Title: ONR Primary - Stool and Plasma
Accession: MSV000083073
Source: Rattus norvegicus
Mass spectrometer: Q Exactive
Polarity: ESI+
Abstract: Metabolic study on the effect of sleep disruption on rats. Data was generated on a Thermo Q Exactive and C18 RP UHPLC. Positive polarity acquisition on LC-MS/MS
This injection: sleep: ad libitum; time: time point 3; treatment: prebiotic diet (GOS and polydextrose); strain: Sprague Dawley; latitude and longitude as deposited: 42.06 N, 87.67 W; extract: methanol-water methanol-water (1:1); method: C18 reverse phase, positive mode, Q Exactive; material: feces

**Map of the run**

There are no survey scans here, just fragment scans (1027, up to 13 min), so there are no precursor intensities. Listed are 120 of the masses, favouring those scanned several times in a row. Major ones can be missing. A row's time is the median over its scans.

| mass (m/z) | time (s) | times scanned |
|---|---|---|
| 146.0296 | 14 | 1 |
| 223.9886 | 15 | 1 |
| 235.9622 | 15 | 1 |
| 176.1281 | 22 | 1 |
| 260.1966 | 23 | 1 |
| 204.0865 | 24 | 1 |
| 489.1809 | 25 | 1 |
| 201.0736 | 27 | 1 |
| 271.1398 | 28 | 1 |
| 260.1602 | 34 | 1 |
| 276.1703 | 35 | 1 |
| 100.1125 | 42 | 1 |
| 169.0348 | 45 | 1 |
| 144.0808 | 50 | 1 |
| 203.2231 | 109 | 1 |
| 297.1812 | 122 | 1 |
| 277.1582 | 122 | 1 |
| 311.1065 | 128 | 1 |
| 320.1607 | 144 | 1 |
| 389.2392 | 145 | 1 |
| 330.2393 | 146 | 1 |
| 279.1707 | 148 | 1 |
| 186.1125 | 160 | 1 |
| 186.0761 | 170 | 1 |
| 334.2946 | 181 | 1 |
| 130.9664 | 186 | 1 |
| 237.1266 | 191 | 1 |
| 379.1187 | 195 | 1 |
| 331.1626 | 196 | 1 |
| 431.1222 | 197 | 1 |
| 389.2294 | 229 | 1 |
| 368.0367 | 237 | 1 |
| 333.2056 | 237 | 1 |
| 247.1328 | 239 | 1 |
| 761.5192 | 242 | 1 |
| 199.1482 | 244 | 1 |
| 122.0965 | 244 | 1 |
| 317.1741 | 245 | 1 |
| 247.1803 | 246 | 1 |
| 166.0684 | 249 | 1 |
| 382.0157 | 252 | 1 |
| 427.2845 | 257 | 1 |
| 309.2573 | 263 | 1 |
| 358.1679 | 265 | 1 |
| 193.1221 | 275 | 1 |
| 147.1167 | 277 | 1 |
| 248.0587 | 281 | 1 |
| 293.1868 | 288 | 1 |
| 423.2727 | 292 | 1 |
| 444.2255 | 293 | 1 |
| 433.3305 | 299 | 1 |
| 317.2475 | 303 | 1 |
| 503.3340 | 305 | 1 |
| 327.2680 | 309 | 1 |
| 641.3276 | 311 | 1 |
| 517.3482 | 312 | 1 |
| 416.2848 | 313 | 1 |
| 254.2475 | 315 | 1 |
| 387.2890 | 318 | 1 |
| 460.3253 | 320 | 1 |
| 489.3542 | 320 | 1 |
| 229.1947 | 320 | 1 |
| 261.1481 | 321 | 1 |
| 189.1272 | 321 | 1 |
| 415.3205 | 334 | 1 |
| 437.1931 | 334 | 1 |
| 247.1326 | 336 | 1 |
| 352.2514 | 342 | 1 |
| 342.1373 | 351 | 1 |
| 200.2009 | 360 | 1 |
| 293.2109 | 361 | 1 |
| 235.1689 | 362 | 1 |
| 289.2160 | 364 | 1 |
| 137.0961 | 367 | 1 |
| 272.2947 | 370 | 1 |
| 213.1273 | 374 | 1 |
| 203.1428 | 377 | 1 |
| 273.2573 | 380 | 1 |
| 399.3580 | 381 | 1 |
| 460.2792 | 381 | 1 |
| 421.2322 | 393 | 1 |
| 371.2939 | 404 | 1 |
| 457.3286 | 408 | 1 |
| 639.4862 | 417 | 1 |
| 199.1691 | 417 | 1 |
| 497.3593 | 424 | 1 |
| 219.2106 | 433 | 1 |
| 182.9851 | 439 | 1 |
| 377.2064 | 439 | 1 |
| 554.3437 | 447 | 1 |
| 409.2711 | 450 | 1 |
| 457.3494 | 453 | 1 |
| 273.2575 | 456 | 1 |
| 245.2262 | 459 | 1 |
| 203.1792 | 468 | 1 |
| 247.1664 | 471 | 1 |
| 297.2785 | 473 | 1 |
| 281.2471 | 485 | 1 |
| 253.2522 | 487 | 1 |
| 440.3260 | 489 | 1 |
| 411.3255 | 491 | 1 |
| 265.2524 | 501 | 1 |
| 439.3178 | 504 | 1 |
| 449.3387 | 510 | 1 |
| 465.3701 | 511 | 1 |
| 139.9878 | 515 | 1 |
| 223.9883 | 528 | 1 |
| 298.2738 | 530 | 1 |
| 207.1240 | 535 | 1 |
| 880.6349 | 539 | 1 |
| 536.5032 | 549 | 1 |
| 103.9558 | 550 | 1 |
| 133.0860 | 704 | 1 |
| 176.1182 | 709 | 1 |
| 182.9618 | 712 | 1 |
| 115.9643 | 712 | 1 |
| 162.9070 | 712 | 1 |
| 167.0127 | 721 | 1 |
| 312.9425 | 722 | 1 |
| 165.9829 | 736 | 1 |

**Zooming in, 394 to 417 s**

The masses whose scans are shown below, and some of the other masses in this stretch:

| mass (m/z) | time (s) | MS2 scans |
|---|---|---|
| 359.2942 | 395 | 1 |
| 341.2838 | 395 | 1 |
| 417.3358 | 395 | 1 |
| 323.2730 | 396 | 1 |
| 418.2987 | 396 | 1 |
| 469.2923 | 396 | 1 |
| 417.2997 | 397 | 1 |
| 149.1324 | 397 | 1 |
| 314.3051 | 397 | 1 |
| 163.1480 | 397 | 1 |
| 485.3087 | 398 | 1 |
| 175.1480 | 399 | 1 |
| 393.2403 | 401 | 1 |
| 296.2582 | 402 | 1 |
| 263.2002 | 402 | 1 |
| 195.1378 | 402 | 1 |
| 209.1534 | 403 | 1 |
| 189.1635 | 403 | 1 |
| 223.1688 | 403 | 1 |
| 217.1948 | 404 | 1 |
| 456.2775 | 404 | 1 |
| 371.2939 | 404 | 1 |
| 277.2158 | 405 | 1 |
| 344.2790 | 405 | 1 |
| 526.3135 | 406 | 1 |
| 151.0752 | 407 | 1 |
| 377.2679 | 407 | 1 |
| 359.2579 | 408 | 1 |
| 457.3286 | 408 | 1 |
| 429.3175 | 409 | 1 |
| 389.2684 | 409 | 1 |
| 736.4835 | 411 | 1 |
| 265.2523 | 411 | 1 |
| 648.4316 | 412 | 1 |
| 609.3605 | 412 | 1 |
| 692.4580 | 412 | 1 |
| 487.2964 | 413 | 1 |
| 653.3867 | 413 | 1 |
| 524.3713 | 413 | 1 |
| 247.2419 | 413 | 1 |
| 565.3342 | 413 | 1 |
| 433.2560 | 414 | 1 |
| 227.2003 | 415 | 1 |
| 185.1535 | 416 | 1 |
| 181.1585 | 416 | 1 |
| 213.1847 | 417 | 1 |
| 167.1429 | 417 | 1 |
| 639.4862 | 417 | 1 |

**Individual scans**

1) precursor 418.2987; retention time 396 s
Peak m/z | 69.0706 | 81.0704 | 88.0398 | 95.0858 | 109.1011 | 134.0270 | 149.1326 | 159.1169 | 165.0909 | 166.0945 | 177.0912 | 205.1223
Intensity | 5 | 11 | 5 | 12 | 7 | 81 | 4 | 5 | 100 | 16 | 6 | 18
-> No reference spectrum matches. Formula candidates: C22H44NO4S+, score 0.42. Low-mass fragments fit 109.1011 C8H13+, 95.0858 C7H11+, 81.0704 C6H9+.

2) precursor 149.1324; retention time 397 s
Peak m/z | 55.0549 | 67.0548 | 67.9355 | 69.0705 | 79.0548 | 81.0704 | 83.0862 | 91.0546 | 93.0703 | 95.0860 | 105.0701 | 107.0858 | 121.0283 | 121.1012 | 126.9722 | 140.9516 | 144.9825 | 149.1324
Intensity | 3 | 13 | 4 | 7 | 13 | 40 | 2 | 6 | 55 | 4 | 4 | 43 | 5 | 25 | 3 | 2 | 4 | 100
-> Composition C11H17+; not identified further. Confidence 1.00.
Assigned peaks: 55.0549 = C4H7+ (C7H10 lost); 67.0548 = C5H7+ (C6H10 lost); 69.0705 = C5H9+ (C6H8 lost); 79.0548 = C6H7+ (C5H10 lost); 81.0704 = C6H9+ (C5H8 lost); 83.0862 = C6H11+ (C5H6 lost); 91.0546 = C7H7+ (C4H10 lost); 93.0703 = C7H9+ (C4H8 lost); 95.0860 = C7H11+ (C4H6 lost); 105.0701 = C8H9+ (C3H8 lost); 107.0858 = C8H11+ (C3H6 lost); 121.1012 = C9H13+ (C2H4 lost); 149.1324 = C11H17+ (precursor)

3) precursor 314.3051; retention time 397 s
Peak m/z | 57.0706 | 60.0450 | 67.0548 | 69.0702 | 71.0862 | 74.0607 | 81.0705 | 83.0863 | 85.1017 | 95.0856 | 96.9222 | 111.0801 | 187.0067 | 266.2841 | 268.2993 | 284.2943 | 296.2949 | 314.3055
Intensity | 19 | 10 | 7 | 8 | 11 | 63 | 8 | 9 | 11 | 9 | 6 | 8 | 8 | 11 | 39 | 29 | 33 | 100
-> Composition C19H40NO2+; not identified further. Confidence 0.99.
Assigned peaks: 57.0706 = C4H9+; 60.0450 = C2H6NO+; 67.0548 = C5H7+; 69.0702 = C5H9+; 71.0862 = C5H11+; 74.0607 = C3H8NO+; 81.0705 = C6H9+; 83.0863 = C6H11+; 85.1017 = C6H13+; 95.0856 = C7H11+; 111.0801 = C7H11O+; 266.2841 = C18H36N+ (CH4O2 lost); 268.2993 = C18H38N+ (CH2O2 lost); 284.2943 = C18H38NO+ (CH2O lost); 296.2949 = C19H38NO+ (H2O lost); 314.3055 = C19H40NO2+ (precursor)
Ranked candidates for C19H39NO2 [M+H]+: 2-amino-1-hydroxynonadecan-3-one, CCCCCCCCCCCCCCCCC(=O)C(N)CO, p=0.06; CCCCCCCCCCCCCCCC(=O)C(CO)NC (in silico), p=0.04; something else, p=0.90

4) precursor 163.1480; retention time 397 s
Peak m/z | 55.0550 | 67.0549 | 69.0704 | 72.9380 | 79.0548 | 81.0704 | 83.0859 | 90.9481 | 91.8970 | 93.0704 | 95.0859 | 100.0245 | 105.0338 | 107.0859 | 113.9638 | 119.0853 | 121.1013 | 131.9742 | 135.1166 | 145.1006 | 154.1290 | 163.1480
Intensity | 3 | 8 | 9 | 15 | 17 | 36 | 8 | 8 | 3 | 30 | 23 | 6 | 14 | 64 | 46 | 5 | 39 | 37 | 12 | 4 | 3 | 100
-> Composition C12H19+; not identified further. Confidence 0.99.
Assigned peaks: 55.0550 = C4H7+; 67.0549 = C5H7+ (C7H12 lost); 69.0704 = C5H9+ (C7H10 lost); 79.0548 = C6H7+ (C6H12 lost); 81.0704 = C6H9+ (C6H10 lost); 83.0859 = C6H11+ (C6H8 lost); 93.0704 = C7H9+ (C5H10 lost); 95.0859 = C7H11+ (C5H8 lost); 107.0859 = C8H11+ (C4H8 lost); 119.0853 = C9H11+ (C3H8 lost); 121.1013 = C9H13+ (C3H6 lost); 135.1166 = C10H15+ (C2H4 lost); 163.1480 = C12H19+ (precursor)

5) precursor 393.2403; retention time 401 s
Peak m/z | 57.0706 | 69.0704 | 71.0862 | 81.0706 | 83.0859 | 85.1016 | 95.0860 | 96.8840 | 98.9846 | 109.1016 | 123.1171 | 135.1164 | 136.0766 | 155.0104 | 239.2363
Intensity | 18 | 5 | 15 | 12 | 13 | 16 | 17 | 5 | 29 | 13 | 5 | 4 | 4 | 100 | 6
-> Composition C19H38O6P+; not identified further. Confidence 1.00.
Assigned peaks: 57.0706 = C4H9+; 69.0704 = C5H9+; 71.0862 = C5H11+; 81.0706 = C6H9+; 83.0859 = C6H11+; 85.1016 = C6H13+; 95.0860 = C7H11+; 98.9846 = H4O4P+; 109.1016 = C8H13+; 123.1171 = C9H15+; 135.1164 = C10H15+; 155.0104 = C3H8O5P+; 239.2363 = C16H31O+

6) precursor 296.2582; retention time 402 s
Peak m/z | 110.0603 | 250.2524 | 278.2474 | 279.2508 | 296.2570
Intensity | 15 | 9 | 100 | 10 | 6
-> C18H34NO2+; most likely C18H33NO2 as [M+H]+. No structure assigned. Confidence 0.83.
Assigned peaks: 110.0603 = C6H8NO+; 250.2524 = C17H32N+ (CH2O2 lost); 278.2474 = C18H32NO+ (H2O lost); 296.2570 = C18H34NO2+ (precursor)

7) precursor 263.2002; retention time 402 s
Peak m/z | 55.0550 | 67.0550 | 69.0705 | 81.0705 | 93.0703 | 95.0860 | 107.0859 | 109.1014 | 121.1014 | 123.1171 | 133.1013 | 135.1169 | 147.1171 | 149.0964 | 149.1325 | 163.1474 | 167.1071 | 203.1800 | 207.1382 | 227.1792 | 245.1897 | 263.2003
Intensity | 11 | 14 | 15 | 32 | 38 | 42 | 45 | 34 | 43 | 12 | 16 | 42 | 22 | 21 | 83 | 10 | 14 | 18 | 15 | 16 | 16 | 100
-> Composition C17H27O2+; not identified further. Confidence 1.00.
Assigned peaks: 55.0550 = C4H7+; 67.0550 = C5H7+; 69.0705 = C5H9+; 81.0705 = C6H9+; 93.0703 = C7H9+; 95.0860 = C7H11+; 107.0859 = C8H11+; 109.1014 = C8H13+; 121.1014 = C9H13+; 123.1171 = C9H15+; 133.1013 = C10H13+; 135.1169 = C10H15+; 147.1171 = C11H15+; 149.0964 = C10H13O+; 149.1325 = C11H17+; 163.1474 = C12H19+; 167.1071 = C10H15O2+ (C7H12 lost); 203.1800 = C15H23+ (C2H4O2 lost); 207.1382 = C13H19O2+ (C4H8 lost); 227.1792 = C17H23+ (2 H2O lost); 245.1897 = C17H25O+ (H2O lost); 263.2003 = C17H27O2+ (precursor)

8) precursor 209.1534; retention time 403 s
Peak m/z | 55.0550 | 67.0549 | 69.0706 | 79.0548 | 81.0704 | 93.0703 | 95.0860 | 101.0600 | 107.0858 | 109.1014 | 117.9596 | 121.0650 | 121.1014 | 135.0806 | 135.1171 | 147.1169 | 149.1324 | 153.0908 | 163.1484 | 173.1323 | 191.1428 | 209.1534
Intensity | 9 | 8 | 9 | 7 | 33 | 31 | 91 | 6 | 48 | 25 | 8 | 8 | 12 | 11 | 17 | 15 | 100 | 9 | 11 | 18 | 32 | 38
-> Composition C13H21O2+; not identified further. Confidence 1.00.
Assigned peaks: 55.0550 = C4H7+; 67.0549 = C5H7+; 69.0706 = C5H9+; 79.0548 = C6H7+; 81.0704 = C6H9+; 93.0703 = C7H9+; 95.0860 = C7H11+; 101.0600 = C5H9O2+; 107.0858 = C8H11+; 109.1014 = C8H13+; 121.0650 = C8H9O+ (C5H12O lost); 121.1014 = C9H13+ (C4H8O2 lost); 135.0806 = C9H11O+ (C4H10O lost); 135.1171 = C10H15+ (C3H6O2 lost); 147.1169 = C11H15+ (C2H6O2 lost); 149.1324 = C11H17+ (C2H4O2 lost); 153.0908 = C9H13O2+ (C4H8 lost); 163.1484 = C12H19+ (CH2O2 lost); 173.1323 = C13H17+ (2 H2O lost); 191.1428 = C13H19O+ (H2O lost); 209.1534 = C13H21O2+ (precursor)

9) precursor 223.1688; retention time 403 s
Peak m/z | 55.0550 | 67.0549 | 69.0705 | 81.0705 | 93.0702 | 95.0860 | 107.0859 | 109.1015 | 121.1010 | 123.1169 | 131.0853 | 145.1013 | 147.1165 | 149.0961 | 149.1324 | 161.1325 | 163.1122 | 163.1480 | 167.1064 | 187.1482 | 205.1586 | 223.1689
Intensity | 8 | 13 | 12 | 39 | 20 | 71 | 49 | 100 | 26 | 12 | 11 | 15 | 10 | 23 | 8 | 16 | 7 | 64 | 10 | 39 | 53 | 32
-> Composition C14H23O2+; not identified further. Confidence 1.00.
Assigned peaks: 55.0550 = C4H7+; 67.0549 = C5H7+; 69.0705 = C5H9+; 81.0705 = C6H9+; 93.0702 = C7H9+; 95.0860 = C7H11+; 107.0859 = C8H11+; 109.1015 = C8H13+; 121.1010 = C9H13+; 123.1169 = C9H15+; 145.1013 = C11H13+; 147.1165 = C11H15+ (C3H8O2 lost); 149.0961 = C10H13O+ (C4H10O lost); 149.1324 = C11H17+ (C3H6O2 lost); 161.1325 = C12H17+ (C2H6O2 lost); 163.1122 = C11H15O+ (C3H8O lost); 163.1480 = C12H19+ (C2H4O2 lost); 167.1064 = C10H15O2+ (C4H8 lost); 187.1482 = C14H19+ (2 H2O lost); 205.1586 = C14H21O+ (H2O lost); 223.1689 = C14H23O2+ (precursor)

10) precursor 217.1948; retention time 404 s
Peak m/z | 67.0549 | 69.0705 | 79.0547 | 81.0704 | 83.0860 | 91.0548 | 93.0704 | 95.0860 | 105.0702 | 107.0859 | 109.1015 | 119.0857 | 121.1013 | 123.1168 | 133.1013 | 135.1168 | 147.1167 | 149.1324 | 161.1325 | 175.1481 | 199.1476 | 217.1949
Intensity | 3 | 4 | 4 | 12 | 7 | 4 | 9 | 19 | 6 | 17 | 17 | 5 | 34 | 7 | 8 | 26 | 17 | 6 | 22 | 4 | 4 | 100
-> Composition C16H25+; not identified further. Confidence 1.00.
Assigned peaks: 67.0549 = C5H7+; 69.0705 = C5H9+; 79.0547 = C6H7+; 81.0704 = C6H9+; 83.0860 = C6H11+; 91.0548 = C7H7+; 93.0704 = C7H9+; 95.0860 = C7H11+; 105.0702 = C8H9+; 107.0859 = C8H11+; 109.1015 = C8H13+; 119.0857 = C9H11+ (C7H14 lost); 121.1013 = C9H13+ (C7H12 lost); 123.1168 = C9H15+ (C7H10 lost); 133.1013 = C10H13+ (C6H12 lost); 135.1168 = C10H15+ (C6H10 lost); 147.1167 = C11H15+ (C5H10 lost); 149.1324 = C11H17+ (C5H8 lost); 161.1325 = C12H17+ (C4H8 lost); 175.1481 = C13H19+ (C3H6 lost); 217.1949 = C16H25+ (precursor)

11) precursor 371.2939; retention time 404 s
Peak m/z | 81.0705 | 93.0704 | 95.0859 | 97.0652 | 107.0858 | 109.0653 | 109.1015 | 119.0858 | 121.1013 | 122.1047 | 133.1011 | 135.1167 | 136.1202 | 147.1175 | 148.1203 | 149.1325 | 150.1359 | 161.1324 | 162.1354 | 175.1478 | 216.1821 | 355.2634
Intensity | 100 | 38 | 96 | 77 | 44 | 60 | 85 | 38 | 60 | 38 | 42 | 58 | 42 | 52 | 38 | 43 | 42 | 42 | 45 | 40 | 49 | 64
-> Composition C25H39O2+; not identified further. Confidence 0.92.
Assigned peaks: 81.0705 = C6H9+; 93.0704 = C7H9+; 95.0859 = C7H11+; 97.0652 = C6H9O+; 107.0858 = C8H11+; 109.0653 = C7H9O+; 109.1015 = C8H13+; 119.0858 = C9H11+; 121.1013 = C9H13+; 133.1011 = C10H13+; 135.1167 = C10H15+; 147.1175 = C11H15+; 149.1325 = C11H17+; 161.1324 = C12H17+; 175.1478 = C13H19+; 355.2634 = C24H35O2+ (CH4 lost)

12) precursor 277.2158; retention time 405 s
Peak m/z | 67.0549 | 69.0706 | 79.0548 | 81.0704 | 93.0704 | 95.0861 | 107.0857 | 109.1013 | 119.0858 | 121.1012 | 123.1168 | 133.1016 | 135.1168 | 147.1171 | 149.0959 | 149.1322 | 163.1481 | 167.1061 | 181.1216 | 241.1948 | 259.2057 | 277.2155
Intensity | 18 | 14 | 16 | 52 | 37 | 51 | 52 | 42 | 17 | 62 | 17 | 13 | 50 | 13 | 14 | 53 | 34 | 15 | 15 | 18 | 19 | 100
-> Composition C18H29O2+; not identified further. Confidence 1.00.
Assigned peaks: 67.0549 = C5H7+; 69.0706 = C5H9+; 79.0548 = C6H7+; 81.0704 = C6H9+; 93.0704 = C7H9+; 95.0861 = C7H11+; 107.0857 = C8H11+; 109.1013 = C8H13+; 119.0858 = C9H11+; 121.1012 = C9H13+; 123.1168 = C9H15+; 133.1016 = C10H13+; 135.1168 = C10H15+; 147.1171 = C11H15+; 149.0959 = C10H13O+; 149.1322 = C11H17+; 163.1481 = C12H19+; 167.1061 = C10H15O2+; 181.1216 = C11H17O2+ (C7H12 lost); 241.1948 = C18H25+ (2 H2O lost); 259.2057 = C18H27O+ (H2O lost); 277.2155 = C18H29O2+ (precursor)

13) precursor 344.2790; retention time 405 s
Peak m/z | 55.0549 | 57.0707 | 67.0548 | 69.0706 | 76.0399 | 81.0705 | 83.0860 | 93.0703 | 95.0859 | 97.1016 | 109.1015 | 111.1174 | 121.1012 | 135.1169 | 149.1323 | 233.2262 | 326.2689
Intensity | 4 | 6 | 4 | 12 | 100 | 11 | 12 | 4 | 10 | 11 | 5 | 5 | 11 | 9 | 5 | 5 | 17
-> Composition C19H38NO4+; not identified further. Confidence 1.00. Likely class: Carboxylic acids and derivatives.
Assigned peaks: 55.0549 = C4H7+; 57.0707 = C4H9+; 67.0548 = C5H7+; 69.0706 = C5H9+; 76.0399 = C2H6NO2+; 81.0705 = C6H9+; 83.0860 = C6H11+; 93.0703 = C7H9+; 95.0859 = C7H11+; 97.1016 = C7H13+; 109.1015 = C8H13+; 111.1174 = C8H15+; 121.1012 = C9H13+; 135.1169 = C10H15+; 149.1323 = C11H17+; 233.2262 = C17H29+; 326.2689 = C19H36NO3+ (H2O lost)

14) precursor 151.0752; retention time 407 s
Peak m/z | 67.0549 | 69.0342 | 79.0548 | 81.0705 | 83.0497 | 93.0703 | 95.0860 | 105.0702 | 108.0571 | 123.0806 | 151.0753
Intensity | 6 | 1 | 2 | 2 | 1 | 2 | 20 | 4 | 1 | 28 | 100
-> Composition C9H11O2+; not identified further. Confidence 1.00.
Assigned peaks: 67.0549 = C5H7+ (C4H4O2 lost); 69.0342 = C4H5O+ (C5H6O lost); 79.0548 = C6H7+ (C3H4O2 lost); 81.0705 = C6H9+ (C3H2O2 lost); 83.0497 = C5H7O+ (C4H4O lost); 93.0703 = C7H9+ (C2H2O2 lost); 95.0860 = C7H11+ (C2O2 lost); 105.0702 = C8H9+ (CH2O2 lost); 123.0806 = C8H11O+ (CO lost); 151.0753 = C9H11O2+ (precursor)

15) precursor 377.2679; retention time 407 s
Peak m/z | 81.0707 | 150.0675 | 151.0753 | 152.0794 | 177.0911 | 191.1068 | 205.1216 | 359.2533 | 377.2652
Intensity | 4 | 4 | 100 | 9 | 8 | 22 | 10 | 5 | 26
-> [M+H]+ of C23H36O4, probably 9'-Carboxy-gamma-chromanol, Cc1c(O)cc2c(c1C)OC(C)(CCCC(C)CCCC(C)C(=O)O)CC2. Confidence 0.70.
Assigned peaks: 81.0707 = C6H9+; 151.0753 = C9H11O2+; 177.0911 = C11H13O2+; 191.1068 = C12H15O2+; 377.2652 = C23H37O4+ (precursor)
Ranked candidates for C23H36O4 [M+H]+: 9'-Carboxy-gamma-chromanol, Cc1c(O)cc2c(c1C)OC(C)(CCCC(C)CCCC(C)C(=O)O)CC2, p=0.70; something else, p=0.30

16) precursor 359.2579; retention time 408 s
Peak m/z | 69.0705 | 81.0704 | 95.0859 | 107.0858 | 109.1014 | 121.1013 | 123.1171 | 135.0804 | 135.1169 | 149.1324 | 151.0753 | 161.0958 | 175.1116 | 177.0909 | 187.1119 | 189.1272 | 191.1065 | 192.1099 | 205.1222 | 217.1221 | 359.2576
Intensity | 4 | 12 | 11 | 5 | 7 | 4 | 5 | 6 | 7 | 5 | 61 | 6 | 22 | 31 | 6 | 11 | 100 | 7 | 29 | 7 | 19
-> Elutes with scan 15, and the two masses fit one molecule, C23H36O4, as [M+H]+ there and [M+H-H2O]+ here. So this ion is probably C23H35O3+.
Assigned peaks: 69.0705 = C5H9+; 81.0704 = C6H9+; 95.0859 = C7H11+; 107.0858 = C8H11+; 109.1014 = C8H13+; 121.1013 = C9H13+; 123.1171 = C9H15+; 135.0804 = C9H11O+; 135.1169 = C10H15+; 149.1324 = C11H17+; 151.0753 = C9H11O2+; 161.0958 = C11H13O+; 175.1116 = C12H15O+; 177.0909 = C11H13O2+; 187.1119 = C13H15O+; 189.1272 = C13H17O+; 191.1065 = C12H15O2+; 205.1222 = C13H17O2+; 217.1221 = C14H17O2+; 359.2576 = C23H35O3+ (precursor)

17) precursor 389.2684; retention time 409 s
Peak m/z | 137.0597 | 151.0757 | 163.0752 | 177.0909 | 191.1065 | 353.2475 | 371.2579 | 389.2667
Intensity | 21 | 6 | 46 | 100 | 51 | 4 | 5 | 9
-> Composition C24H37O4+; not identified further. Confidence 0.96.
Assigned peaks: 137.0597 = C8H9O2+; 151.0757 = C9H11O2+; 163.0752 = C10H11O2+; 177.0909 = C11H13O2+; 191.1065 = C12H15O2+; 353.2475 = C24H33O2+ (2 H2O lost); 371.2579 = C24H35O3+ (H2O lost); 389.2667 = C24H37O4+ (precursor)

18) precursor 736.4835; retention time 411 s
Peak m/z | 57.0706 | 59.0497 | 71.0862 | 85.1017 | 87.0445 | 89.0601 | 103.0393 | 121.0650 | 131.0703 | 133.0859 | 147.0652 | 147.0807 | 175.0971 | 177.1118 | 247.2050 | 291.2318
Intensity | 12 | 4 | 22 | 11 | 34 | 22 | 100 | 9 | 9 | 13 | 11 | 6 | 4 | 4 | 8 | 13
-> C37H70NO13+; most likely C37H66O13 as [M+NH4]+. No structure assigned. Confidence 1.00. Likely class: Phenol ethers.
Assigned peaks: 57.0706 = C4H9+; 59.0497 = C3H7O+; 71.0862 = C5H11+; 85.1017 = C6H13+; 87.0445 = C4H7O2+; 89.0601 = C4H9O2+; 103.0393 = C4H7O3+; 121.0650 = C8H9O+; 131.0703 = C6H11O3+; 133.0859 = C6H13O3+; 147.0652 = C6H11O4+; 147.0807 = C10H11O+; 175.0971 = C8H15O4+; 177.1118 = C8H17O4+; 291.2318 = C19H31O2+
Ranked candidates for C37H66O13 [M+NH4]+: CCCCCCCCCc1ccc(OCCOCCOCCOCCOCCOCCOCCOCCOCCOCCOCC(=O)O)cc1, p=0.45; CCC(C)CCC(CC)c1ccc(OCCOCCOCCOCCOCCOCCOCCOCCOCCOCCOCC(=O)O)cc1, p=0.07; something else, p=0.48

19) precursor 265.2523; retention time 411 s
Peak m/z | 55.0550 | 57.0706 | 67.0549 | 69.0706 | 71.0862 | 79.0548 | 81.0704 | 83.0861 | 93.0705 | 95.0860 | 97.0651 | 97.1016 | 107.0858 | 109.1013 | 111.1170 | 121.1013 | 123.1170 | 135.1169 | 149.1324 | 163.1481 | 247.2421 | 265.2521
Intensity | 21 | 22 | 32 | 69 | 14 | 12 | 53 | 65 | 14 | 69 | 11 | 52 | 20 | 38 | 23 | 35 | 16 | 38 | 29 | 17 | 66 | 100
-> C18H33O+; most likely C18H34O2 as [M+H-H2O]+. No structure assigned. Confidence 0.93.
Assigned peaks: 55.0550 = C4H7+; 57.0706 = C4H9+; 67.0549 = C5H7+; 69.0706 = C5H9+; 71.0862 = C5H11+; 79.0548 = C6H7+; 81.0704 = C6H9+; 83.0861 = C6H11+; 93.0705 = C7H9+; 95.0860 = C7H11+; 97.0651 = C6H9O+; 97.1016 = C7H13+; 107.0858 = C8H11+; 109.1013 = C8H13+; 111.1170 = C8H15+; 121.1013 = C9H13+; 123.1170 = C9H15+; 135.1169 = C10H15+; 149.1324 = C11H17+; 163.1481 = C12H19+; 247.2421 = C18H31+ (H2O lost); 265.2521 = C18H33O+ (precursor)

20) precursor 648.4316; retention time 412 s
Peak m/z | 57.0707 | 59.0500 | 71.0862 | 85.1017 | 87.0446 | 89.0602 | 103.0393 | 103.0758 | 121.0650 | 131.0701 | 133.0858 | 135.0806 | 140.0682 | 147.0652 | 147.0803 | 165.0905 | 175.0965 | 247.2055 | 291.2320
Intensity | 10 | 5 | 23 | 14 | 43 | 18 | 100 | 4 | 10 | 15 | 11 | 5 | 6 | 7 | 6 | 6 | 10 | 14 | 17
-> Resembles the [M+NH4]+ spectrum of Nonoxynol-9 (CCCCCCCCCc1ccc(OCCOCCOCCOCCOCCOCCOCCOCCOCCO)cc1, m/z 634.4525); the precursor differs by +O -H2. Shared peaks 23, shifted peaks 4. Ion C33H62NO11+, neutral C33H58O11. Suggests CH2 oxidized to a carbonyl. Treat the relationship as a lead only.
Assigned peaks: 57.0707 = C4H9+; 71.0862 = C5H11+; 85.1017 = C6H13+; 87.0446 = C4H7O2+; 89.0602 = C4H9O2+; 103.0393 = C4H7O3+; 121.0650 = C8H9O+; 131.0701 = C6H11O3+; 133.0858 = C6H13O3+; 135.0806 = C9H11O+; 147.0652 = C6H11O4+; 147.0803 = C10H11O+; 165.0905 = C10H13O2+; 175.0965 = C8H15O4+; 247.2055 = C17H27O+; 291.2320 = C19H31O2+

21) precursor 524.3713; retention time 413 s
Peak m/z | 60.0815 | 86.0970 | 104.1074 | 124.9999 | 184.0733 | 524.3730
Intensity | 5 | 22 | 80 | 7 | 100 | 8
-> lysophosphatidylcholine; LPC 18:0; C26H54NO7P; [M+H]+.
Assigned peaks: 60.0815 = C3H10N+; 86.0970 = C5H12N+; 104.1074 = C5H14NO+; 124.9999 = C2H6O4P+; 184.0733 = C5H15NO4P+; 524.3730 = C26H55NO7P+ (precursor)

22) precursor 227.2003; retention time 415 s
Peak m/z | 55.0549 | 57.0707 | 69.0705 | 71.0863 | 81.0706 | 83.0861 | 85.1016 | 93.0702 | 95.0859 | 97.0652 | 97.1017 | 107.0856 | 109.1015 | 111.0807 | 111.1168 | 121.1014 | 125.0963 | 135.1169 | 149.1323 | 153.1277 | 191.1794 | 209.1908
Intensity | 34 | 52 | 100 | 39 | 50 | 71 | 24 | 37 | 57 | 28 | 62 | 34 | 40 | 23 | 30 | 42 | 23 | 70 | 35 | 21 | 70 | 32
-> Composition C14H27O2+; not identified further. Confidence 1.00.
Assigned peaks: 55.0549 = C4H7+; 57.0707 = C4H9+; 69.0705 = C5H9+; 71.0863 = C5H11+; 81.0706 = C6H9+; 83.0861 = C6H11+; 85.1016 = C6H13+; 93.0702 = C7H9+; 95.0859 = C7H11+; 97.0652 = C6H9O+; 97.1017 = C7H13+; 107.0856 = C8H11+; 109.1015 = C8H13+; 111.0807 = C7H11O+; 111.1168 = C8H15+; 121.1014 = C9H13+; 125.0963 = C8H13O+; 149.1323 = C11H17+; 153.1277 = C10H17O+ (C4H10O lost); 191.1794 = C14H23+ (2 H2O lost); 209.1908 = C14H25O+ (H2O lost)

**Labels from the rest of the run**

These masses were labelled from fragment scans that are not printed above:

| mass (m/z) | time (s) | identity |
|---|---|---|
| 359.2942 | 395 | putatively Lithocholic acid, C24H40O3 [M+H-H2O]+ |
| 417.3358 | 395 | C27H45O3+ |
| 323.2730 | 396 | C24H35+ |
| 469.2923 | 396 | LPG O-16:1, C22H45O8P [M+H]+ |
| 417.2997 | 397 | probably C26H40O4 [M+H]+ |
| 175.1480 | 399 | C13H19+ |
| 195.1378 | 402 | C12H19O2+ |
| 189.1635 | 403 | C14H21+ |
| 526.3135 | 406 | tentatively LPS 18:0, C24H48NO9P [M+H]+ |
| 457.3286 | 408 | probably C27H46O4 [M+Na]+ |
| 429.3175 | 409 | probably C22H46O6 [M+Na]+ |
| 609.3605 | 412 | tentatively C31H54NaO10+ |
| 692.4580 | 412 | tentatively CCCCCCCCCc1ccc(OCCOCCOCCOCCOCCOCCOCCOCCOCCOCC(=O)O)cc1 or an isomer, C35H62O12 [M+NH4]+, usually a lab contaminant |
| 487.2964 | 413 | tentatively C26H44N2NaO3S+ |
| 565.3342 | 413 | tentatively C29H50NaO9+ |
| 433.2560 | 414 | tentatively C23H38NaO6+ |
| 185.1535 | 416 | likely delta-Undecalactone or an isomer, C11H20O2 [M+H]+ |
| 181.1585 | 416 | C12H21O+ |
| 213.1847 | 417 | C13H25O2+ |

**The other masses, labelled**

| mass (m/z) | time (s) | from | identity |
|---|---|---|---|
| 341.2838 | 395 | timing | probably [M+H-2H2O]+ of the molecule that gives 359.2942 (putatively Lithocholic acid) |
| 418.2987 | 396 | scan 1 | unknown |
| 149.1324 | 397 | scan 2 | C11H17+ |
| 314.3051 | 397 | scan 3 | C19H40NO2+ |
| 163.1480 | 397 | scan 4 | C12H19+ |
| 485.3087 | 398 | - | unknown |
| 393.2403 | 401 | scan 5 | C19H38O6P+ |
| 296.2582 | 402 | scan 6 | probably C18H33NO2 [M+H]+ |
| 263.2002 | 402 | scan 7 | C17H27O2+ |
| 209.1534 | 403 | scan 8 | C13H21O2+ |
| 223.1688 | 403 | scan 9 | C14H23O2+ |
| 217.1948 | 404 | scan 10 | C16H25+ |
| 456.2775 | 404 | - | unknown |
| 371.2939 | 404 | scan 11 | C25H39O2+ |
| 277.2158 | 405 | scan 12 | C18H29O2+ |
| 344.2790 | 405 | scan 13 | C19H38NO4+ |
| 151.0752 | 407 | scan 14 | C9H11O2+ |
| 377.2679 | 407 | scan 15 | likely 9'-Carboxy-gamma-chromanol, C23H36O4 [M+H]+ |
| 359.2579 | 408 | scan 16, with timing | probably [M+H-H2O]+ of the molecule that gives 377.2679 (likely 9'-Carboxy-gamma-chromanol) |
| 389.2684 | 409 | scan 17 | C24H37O4+ |
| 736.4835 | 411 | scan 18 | probably C37H66O13 [M+NH4]+ |
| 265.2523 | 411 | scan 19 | probably C18H34O2 [M+H-H2O]+ |
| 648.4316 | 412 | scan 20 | probably C33H58O11 [M+NH4]+ |
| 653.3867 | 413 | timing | probably [M+Na]+ of the molecule that gives 648.4316 (C33H58O11) |
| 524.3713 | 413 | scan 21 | LPC 18:0, C26H54NO7P [M+H]+ |
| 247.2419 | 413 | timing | probably [M+H-2H2O]+ of the molecule that gives 265.2523 (C18H34O2) |
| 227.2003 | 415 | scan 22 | C14H27O2+ |
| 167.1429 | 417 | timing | probably [M+H-H2O]+ of the molecule that gives 185.1535 (likely delta-Undecalactone or an isomer) |
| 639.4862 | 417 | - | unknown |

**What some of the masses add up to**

- At 395 s, 2 masses probably come from one molecule, putatively Lithocholic acid (C24H40O3): 359.2942 [M+H-H2O]+ and 341.2838 [M+H-2H2O]+.
- At 407 s, 2 masses probably come from one molecule, likely 9'-Carboxy-gamma-chromanol (C23H36O4): 377.2679 [M+H]+ and 359.2579 [M+H-H2O]+.
- At 411 s, 2 masses probably come from one molecule, C18H34O2: 265.2523 [M+H-H2O]+ and 247.2419 [M+H-2H2O]+.
- At 412 s, 2 masses probably come from one molecule, C33H58O11: 648.4316 [M+NH4]+ and 653.3867 [M+Na]+.
- At 416 s, 2 masses probably come from one molecule, likely delta-Undecalactone or an isomer (C11H20O2): 185.1535 [M+H]+ and 167.1429 [M+H-H2O]+.